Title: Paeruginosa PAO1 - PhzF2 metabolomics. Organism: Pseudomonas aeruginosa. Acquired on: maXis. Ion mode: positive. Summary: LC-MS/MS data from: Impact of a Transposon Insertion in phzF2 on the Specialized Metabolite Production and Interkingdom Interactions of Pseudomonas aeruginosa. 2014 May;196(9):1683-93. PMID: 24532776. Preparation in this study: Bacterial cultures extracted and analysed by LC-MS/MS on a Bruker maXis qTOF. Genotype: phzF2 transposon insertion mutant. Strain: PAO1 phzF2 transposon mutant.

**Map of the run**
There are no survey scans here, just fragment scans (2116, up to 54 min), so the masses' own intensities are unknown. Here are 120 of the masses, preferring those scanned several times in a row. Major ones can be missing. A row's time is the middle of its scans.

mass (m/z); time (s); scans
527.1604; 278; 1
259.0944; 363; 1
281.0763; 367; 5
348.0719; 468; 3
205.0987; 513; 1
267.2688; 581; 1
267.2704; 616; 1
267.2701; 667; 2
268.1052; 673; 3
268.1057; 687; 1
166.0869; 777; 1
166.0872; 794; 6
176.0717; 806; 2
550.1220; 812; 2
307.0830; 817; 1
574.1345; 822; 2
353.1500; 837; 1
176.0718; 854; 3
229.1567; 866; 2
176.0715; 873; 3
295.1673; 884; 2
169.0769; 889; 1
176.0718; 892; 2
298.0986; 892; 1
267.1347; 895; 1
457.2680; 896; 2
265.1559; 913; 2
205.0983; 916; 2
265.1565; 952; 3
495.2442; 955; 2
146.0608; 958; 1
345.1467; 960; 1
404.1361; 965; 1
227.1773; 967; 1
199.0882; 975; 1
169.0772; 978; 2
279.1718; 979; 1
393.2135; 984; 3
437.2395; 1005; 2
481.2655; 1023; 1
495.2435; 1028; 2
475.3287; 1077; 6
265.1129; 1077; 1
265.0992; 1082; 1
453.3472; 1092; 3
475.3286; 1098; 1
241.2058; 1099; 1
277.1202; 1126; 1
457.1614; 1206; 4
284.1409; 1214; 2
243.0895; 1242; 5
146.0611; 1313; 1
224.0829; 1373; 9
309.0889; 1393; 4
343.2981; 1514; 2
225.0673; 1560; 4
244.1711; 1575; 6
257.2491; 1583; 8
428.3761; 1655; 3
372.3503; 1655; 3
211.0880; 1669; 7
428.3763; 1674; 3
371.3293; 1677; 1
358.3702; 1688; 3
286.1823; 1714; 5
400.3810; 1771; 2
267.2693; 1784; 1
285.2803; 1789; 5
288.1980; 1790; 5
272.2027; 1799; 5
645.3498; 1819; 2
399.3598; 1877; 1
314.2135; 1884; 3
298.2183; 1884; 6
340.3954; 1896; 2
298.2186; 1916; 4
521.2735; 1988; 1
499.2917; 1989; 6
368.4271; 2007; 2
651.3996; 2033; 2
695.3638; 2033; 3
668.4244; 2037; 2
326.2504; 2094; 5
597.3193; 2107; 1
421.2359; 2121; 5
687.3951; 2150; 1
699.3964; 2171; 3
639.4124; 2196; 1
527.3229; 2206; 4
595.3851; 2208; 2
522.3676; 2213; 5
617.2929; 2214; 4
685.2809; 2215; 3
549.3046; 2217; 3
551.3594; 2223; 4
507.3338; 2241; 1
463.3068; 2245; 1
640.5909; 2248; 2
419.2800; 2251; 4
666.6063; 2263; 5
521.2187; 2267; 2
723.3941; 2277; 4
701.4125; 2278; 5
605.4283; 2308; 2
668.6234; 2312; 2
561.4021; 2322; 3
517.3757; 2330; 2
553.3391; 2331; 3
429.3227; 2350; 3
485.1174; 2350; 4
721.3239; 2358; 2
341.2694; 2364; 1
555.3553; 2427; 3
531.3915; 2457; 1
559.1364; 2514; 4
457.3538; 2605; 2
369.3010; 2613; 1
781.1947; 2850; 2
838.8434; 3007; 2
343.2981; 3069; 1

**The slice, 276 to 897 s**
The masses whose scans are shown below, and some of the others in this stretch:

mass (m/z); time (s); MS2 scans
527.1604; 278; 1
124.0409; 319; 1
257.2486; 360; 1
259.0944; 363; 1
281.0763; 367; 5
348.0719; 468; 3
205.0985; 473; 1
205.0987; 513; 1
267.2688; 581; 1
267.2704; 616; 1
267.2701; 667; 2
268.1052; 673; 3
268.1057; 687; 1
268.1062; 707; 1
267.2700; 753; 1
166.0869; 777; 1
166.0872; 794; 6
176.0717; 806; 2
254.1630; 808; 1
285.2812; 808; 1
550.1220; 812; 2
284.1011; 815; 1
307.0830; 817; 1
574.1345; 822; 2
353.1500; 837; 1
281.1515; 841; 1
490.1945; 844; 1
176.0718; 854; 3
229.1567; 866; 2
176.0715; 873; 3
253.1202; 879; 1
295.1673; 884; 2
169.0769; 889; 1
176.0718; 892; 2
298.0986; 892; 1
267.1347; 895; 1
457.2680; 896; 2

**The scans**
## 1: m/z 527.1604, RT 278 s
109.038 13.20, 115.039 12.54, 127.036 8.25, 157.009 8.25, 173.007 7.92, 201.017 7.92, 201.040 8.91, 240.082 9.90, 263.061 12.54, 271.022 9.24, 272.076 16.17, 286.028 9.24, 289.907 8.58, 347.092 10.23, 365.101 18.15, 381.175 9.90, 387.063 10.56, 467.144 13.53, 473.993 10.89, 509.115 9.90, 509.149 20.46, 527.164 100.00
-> Tentative composition C18H32NaO16+. Confidence 0.84.
Fragment ions: 115.039 C5H7O3+; 127.036 C4H8NaO3+; 201.040 C8H9O6+; 263.061 C6H15O11+; 347.092 C12H20NaO10+; 467.144 C18H27O14+; 509.149 C18H30NaO15+ (H2O lost); 527.164 C18H32NaO16+ (precursor)

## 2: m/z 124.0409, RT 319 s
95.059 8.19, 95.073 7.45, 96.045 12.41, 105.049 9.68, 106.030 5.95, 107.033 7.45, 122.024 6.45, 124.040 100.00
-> Tentative composition C6H6NO2+.

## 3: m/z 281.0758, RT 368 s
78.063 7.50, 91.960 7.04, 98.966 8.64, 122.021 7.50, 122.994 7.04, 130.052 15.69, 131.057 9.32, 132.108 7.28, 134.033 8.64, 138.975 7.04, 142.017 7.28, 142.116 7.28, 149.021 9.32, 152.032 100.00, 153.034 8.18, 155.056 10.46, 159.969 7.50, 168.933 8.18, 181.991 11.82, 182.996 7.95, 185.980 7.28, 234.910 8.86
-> Tentative composition C10H14N2NaO6+. This ion alone may not settle the call. Confidence 0.53.
Fragment ions: 122.021 C4H5NNaO2+; 131.057 C6H8N2Na+; 138.975 C2N2NaO4+; 149.021 C6H6NaO3+; 152.032 C5H7NNaO3+; 155.056 C4H11O6+

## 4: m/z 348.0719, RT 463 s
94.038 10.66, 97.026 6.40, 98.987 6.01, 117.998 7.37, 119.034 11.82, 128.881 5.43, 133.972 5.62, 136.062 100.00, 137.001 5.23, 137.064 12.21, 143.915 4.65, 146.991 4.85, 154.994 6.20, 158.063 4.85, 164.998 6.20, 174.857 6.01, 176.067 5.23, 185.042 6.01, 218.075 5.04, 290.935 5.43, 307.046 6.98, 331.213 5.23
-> Tentative: 3'-AMP (C10H14N5O7P, [M+H]+), Nc1ncnc2c1ncn2C1OC(CO)C(OP(=O)(O)O)C1O, or a close isomer. Alternative with the same formula: adenosine 5'-monophosphate (Nc1ncnc2c1ncn2C1OC(COP(=O)(O)O)C(O)C1O). (Nucleosides, nucleotides, and analogues > Ribonucleoside 3'-phosphates)

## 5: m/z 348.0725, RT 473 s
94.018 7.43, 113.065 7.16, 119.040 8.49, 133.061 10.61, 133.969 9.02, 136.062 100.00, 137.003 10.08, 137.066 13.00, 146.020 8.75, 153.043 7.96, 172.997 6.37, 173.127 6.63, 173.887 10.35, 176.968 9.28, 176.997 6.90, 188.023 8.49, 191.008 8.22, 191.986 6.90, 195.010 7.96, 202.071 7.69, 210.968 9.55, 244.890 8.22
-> adenosine 5'-monophosphate, Nc1ncnc2c1ncn2C1OC(COP(=O)(O)O)C(O)C1O or a close isomer (C10H14N5O7P, [M+H]+). Confidence 0.92.
Fragment ions: 133.061 C4H9N2O3+; 188.023 C5H7N3O3P+

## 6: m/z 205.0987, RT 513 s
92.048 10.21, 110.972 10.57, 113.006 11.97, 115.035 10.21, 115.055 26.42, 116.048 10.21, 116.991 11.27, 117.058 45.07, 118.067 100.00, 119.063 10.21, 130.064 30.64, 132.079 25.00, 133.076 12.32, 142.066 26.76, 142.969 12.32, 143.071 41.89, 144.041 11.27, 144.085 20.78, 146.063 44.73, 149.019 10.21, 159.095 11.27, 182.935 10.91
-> [M+H]+ of C11H12N2O2; best candidate, uncertain: Tryptophan, NC(Cc1c[nH]c2ccccc12)C(=O)O. Some main peaks are unassigned, so the spectrum may be mixed.

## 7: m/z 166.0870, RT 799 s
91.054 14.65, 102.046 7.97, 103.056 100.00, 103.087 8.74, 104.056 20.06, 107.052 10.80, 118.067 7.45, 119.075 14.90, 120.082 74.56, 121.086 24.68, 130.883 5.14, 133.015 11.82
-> Tentative composition C9H12NO2+. A better scan would help confirm this. Some main peaks are unassigned, so the spectrum may be mixed.

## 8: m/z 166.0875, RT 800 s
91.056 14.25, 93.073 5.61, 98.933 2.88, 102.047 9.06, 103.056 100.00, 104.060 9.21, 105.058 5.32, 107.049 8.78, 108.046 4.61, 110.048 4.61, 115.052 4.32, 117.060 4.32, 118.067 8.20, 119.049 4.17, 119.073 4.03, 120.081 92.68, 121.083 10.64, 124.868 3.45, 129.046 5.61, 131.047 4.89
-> [M+H]+ of C9H11NO2; best candidate, uncertain: Phenylalanine, NC(Cc1ccccc1)C(=O)O. Confidence 0.66.
Fragment ions: 103.056 C8H7+ (CH5NO2 lost); 107.049 C7H7O+ (C2H5NO lost); 108.046 C6H6NO+ (C3H6O lost); 119.049 C8H7O+ (CH5NO lost); 120.081 C8H10N+ (CH2O2 lost)
Candidates for C9H11NO2 [M+H]+, with the chance of each: Phenylalanine, NC(Cc1ccccc1)C(=O)O (0.66); other (0.34)

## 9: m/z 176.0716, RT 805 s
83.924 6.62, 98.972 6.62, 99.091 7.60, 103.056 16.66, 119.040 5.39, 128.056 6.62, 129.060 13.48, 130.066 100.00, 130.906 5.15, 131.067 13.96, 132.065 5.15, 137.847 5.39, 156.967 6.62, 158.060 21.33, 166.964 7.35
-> Ion C10H10NO2+, likely [M+H]+ of C10H9NO2; structure open. A better scan would help confirm this. Confidence 0.91.
Fragment ions: 103.056 C8H7+ (C2H3NO2 lost); 130.066 C9H8N+ (CH2O2 lost); 158.060 C10H8NO+ (H2O lost)
Candidates for C10H9NO2 [M+H]+, with the chance of each: Indole-3-acetic acid, O=C(O)Cc1c[nH]c2ccccc12 (0.14); 2-(1H-isoindol-1-yl)acetic acid, O=C(O)CC1N=Cc2ccccc21 (0.03); 1H-indol-3-ylmethyl formate, O=COCc1c[nH]c2ccccc12 (0.03); other (0.80)

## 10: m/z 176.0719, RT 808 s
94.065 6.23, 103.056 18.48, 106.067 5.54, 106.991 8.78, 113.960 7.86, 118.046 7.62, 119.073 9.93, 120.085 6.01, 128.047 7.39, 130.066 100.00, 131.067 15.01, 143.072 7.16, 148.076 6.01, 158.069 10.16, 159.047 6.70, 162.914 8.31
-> Ion C10H10NO2+, likely [M+H]+ of C10H9NO2; structure open. A better scan would help confirm this. Confidence 0.91.
Fragment ions: 94.065 C6H8N+ (C4H2O2 lost); 103.056 C8H7+ (C2H3NO2 lost); 130.066 C9H8N+ (CH2O2 lost); 148.076 C9H10NO+ (CO lost)
Candidates for C10H9NO2 [M+H]+, with the chance of each: Indole-3-acetic acid, O=C(O)Cc1c[nH]c2ccccc12 (0.14); 2-(1H-isoindol-1-yl)acetic acid, O=C(O)CC1N=Cc2ccccc21 (0.03); 1H-indol-3-ylmethyl formate, O=COCc1c[nH]c2ccccc12 (0.03); other (0.80)

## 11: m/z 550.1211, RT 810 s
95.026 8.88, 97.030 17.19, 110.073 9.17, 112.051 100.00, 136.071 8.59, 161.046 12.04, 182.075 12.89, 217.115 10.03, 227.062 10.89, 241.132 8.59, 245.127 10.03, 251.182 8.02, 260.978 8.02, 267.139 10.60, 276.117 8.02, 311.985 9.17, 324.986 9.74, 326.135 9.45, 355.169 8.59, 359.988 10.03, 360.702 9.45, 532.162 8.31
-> Tentative composition C18H25N5O13P+. Confidence 0.58.
Fragment ions: 97.030 C5H5O2+; 136.071 C3H10N3O3+; 324.986 C11H6N2O8P+
Candidates for C18H24N5O13P [M+H]+, with the chance of each: Nc1ccn(C2OC(CO)C(OP(=O)(O)OCC3OC(n4ccc(=O)[nH]c4=O)C(O)C3O)C2O)c(=O)n1 (0.32); Nc1ccn(C2OC(COP(=O)(O)OC3C(CO)OC(n4ccc(=O)[nH]c4=O)C3O)C(O)C2O)c(=O)n1 (0.13); other (0.55)

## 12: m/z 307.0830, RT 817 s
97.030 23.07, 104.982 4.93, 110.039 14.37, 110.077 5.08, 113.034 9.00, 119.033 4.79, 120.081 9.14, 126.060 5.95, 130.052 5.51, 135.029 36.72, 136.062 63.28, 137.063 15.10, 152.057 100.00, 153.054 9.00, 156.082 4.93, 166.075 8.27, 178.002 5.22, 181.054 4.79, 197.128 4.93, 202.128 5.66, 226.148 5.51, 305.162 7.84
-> No formula scored well. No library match.

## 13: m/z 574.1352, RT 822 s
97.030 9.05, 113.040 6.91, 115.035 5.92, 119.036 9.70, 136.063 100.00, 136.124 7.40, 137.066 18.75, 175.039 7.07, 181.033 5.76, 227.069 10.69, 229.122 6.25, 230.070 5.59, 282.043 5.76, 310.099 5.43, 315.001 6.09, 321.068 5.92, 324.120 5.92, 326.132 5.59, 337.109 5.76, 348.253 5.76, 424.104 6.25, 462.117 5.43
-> Ion C19H25N7O12P+, likely [M+H]+ of C19H24N7O12P; structure open. A better scan would help confirm this. Confidence 0.71.
Fragment ions: 97.030 C5H5O2+
Candidates for C19H24N7O12P [M+H]+, with the chance of each: Nc1ncnc2c1ncn2C1OC(CO)C(OP(=O)(O)OCC2OC(n3ccc(=O)[nH]c3=O)C(O)C2O)C1O (0.23); Uridylyladenosine, Nc1ncnc2c1ncn2C1OC(COP(=O)(O)OC2C(CO)OC(n3ccc(=O)[nH]c3=O)C2O)C(O)C1O (0.08); Nc1ncnc2c1ncn2C1OC(COP(=O)(O)OC2C(O)C(CO)OC2n2ccc(O)nc2=O)C(O)C1O (0.08); Nc1ncnc2c1ncn2C1OC(CC(OP(=O)(O)O)C2OC(n3ccc(=O)[nH]c3=O)C(O)C2O)C(O)C1O (0.03); other (0.58)

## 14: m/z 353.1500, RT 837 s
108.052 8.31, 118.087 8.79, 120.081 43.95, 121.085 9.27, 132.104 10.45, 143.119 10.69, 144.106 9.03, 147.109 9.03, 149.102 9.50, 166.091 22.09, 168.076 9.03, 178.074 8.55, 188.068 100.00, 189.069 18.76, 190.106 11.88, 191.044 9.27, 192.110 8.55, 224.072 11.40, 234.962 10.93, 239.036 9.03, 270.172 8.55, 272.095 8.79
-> No formula scored well. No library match.

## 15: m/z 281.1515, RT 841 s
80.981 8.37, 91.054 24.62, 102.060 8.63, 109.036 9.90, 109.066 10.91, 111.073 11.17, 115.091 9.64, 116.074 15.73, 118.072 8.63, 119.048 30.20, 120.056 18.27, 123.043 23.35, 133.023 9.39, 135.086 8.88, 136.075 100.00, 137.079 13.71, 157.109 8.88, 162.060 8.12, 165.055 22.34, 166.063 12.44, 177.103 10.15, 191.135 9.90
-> Ion C14H21N2O4+, likely [M+H]+ of C14H20N2O4; structure open. Confidence 0.80. Class: Carboxylic acids and derivatives.
Fragment ions: 91.054 C7H7+; 109.066 C7H9O+; 119.048 C8H7O+; 123.043 C7H7O2+; 136.075 C8H10NO+; 165.055 C9H9O3+; 177.103 C10H13N2O+
Candidates for C14H20N2O4 [M+H]+, with the chance of each: 2-(5-aminopentanoylamino)-3-(4-hydroxyphenyl)propanoic acid, NCCCCC(=O)NC(Cc1ccc(O)cc1)C(=O)O (0.13); 2-(butylcarbamoylamino)-3-(4-hydroxyphenyl)propanoic acid, CCCCNC(=O)NC(Cc1ccc(O)cc1)C(=O)O (0.06); CCC(C)NC(=O)NC(Cc1ccc(O)cc1)C(=O)O (0.05); CC(C)(N)CC(=O)NC(Cc1ccc(O)cc1)C(=O)O (0.05); 2-(3-aminopentanoylamino)-3-(4-hydroxyphenyl)propanoic acid, CCC(N)CC(=O)NC(Cc1ccc(O)cc1)C(=O)O (0.05); other (0.66)

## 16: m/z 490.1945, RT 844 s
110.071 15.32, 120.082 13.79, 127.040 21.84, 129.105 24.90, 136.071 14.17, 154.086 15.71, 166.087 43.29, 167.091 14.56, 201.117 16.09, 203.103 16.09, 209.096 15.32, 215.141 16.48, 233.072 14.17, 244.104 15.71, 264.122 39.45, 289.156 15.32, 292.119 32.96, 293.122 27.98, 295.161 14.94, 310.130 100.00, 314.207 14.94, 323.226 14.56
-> Tentative composition C21H32NO12+. Confidence 0.57.
Fragment ions: 120.082 C8H10N+; 127.040 C6H7O3+; 154.086 C8H12NO2+; 166.087 C9H12NO2+; 209.096 C15H13O+; 215.141 C15H19O+; 244.104 C7H18NO8+; 264.122 C14H18NO4+; 292.119 C15H18NO5+; 293.122 C12H21O8+; 310.130 C15H20NO6+

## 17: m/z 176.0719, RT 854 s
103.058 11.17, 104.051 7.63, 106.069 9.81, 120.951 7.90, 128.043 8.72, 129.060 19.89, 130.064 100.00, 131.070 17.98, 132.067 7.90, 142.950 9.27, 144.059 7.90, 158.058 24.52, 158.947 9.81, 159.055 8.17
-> Ion C10H10NO2+, likely [M+H]+ of C10H9NO2; structure open. Confidence 0.75.
Fragment ions: 104.051 C7H6N+ (C3H4O2 lost); 130.064 C9H8N+ (CH2O2 lost)
Candidates for C10H9NO2 [M+H]+, with the chance of each: Indole-3-acetic acid, O=C(O)Cc1c[nH]c2ccccc12 (0.30); Indole-2-acetic acid, O=C(O)Cc1cc2ccccc2[nH]1 (0.12); other (0.58)

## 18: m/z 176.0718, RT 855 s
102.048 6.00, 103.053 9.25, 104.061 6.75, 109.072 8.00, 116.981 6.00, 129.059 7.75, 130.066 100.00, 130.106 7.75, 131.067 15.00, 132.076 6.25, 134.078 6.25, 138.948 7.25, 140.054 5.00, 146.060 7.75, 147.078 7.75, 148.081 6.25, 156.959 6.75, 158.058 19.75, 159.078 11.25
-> Ion C10H10NO2+, likely [M+H]+ of C10H9NO2; structure open. Confidence 0.94.
Fragment ions: 130.066 C9H8N+ (CH2O2 lost); 146.060 C9H8NO+ (CH2O lost)

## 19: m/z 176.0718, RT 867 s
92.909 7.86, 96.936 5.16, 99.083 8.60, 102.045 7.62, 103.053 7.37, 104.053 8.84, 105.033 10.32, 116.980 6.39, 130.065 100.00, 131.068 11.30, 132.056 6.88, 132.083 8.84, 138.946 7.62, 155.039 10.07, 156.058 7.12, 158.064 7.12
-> Ion C10H10NO2+, likely [M+H]+ of C10H9NO2; structure open. Confidence 0.92.
Fragment ions: 103.053 C8H7+ (C2H3NO2 lost); 105.033 C7H5O+ (C3H5NO lost); 130.065 C9H8N+ (CH2O2 lost)

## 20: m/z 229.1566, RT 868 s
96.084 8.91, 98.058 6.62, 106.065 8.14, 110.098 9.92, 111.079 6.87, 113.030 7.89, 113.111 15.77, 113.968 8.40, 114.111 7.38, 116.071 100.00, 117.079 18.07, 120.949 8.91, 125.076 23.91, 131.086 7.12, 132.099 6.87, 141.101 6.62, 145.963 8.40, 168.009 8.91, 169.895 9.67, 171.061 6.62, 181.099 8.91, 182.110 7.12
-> Ion C11H21N2O3+, likely [M+H]+ of C11H20N2O3; structure open. Confidence 0.80.
Fragment ions: 106.065 C7H8N+; 111.079 C7H11O+; 116.071 C5H10NO2+; 131.086 C10H11+; 141.101 C7H13N2O+ (C4H8O2 lost); 181.099 C9H13N2O2+

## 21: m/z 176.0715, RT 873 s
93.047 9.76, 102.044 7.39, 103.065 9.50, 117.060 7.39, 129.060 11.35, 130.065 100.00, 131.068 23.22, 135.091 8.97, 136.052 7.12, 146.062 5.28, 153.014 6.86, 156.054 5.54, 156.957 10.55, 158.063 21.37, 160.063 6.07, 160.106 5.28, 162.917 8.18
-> Ion C10H10NO2+, likely [M+H]+ of C10H9NO2; structure open. A better scan would help confirm this. Confidence 0.86.
Fragment ions: 130.065 C9H8N+ (CH2O2 lost); 146.062 C9H8NO+ (CH2O lost)

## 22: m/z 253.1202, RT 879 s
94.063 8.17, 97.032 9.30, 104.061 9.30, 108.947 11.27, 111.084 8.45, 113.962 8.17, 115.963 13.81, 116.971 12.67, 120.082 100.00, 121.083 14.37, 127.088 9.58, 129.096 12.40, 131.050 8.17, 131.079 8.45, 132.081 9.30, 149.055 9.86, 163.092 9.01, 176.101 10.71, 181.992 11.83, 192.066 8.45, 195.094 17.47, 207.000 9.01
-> Tentative composition C12H17N2O4+. Some main peaks are unassigned, so the spectrum may be mixed.

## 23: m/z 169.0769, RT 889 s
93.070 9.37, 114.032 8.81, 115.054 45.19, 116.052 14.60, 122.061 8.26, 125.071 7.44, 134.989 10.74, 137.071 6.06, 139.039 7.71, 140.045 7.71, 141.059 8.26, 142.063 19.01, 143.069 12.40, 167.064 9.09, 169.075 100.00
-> Ion C11H9N2+, likely [M+H]+ of C11H8N2; structure open.

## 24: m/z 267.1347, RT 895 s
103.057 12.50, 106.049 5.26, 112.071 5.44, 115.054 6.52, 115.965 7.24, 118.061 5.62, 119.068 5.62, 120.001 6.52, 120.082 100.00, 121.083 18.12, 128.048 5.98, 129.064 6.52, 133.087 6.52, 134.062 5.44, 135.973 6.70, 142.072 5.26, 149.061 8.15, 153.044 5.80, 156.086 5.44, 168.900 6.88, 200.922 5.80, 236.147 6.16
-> Candidate ion formulas, none certain: C13H19N2O4+, score 0.14. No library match.

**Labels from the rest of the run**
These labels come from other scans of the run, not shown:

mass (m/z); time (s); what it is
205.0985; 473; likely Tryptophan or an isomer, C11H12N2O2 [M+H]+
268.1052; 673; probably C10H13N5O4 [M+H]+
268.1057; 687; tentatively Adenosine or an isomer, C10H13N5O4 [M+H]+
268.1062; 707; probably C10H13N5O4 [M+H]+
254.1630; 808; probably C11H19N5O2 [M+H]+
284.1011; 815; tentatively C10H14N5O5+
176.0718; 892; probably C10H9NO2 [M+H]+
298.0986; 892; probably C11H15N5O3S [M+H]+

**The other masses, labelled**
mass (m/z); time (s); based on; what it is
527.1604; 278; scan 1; tentatively C18H32NaO16+
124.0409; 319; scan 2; tentatively C6H6NO2+
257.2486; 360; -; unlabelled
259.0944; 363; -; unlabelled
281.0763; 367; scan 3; tentatively C10H14N2NaO6+
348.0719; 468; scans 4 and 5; adenosine 5'-monophosphate or an isomer, C10H14N5O7P [M+H]+
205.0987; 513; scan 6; tentatively Tryptophan, C11H12N2O2 [M+H]+ (the spectrum may be mixed)
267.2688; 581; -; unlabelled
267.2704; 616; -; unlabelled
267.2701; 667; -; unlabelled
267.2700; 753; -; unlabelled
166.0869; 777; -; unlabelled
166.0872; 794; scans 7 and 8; tentatively Phenylalanine, C9H11NO2 [M+H]+
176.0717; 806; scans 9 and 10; probably C10H9NO2 [M+H]+
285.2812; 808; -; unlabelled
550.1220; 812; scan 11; tentatively C18H25N5O13P+
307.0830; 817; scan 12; unlabelled
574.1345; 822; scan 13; probably C19H24N7O12P [M+H]+
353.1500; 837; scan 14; unlabelled
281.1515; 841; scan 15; probably C14H20N2O4 [M+H]+
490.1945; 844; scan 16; tentatively C21H32NO12+
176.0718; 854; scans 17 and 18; probably C10H9NO2 [M+H]+
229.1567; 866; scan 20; probably C11H20N2O3 [M+H]+
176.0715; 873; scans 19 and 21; probably C10H9NO2 [M+H]+
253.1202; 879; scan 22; tentatively C12H17N2O4+ (the spectrum may be mixed)
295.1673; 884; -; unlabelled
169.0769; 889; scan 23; probably C11H8N2 [M+H]+
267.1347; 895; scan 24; unlabelled
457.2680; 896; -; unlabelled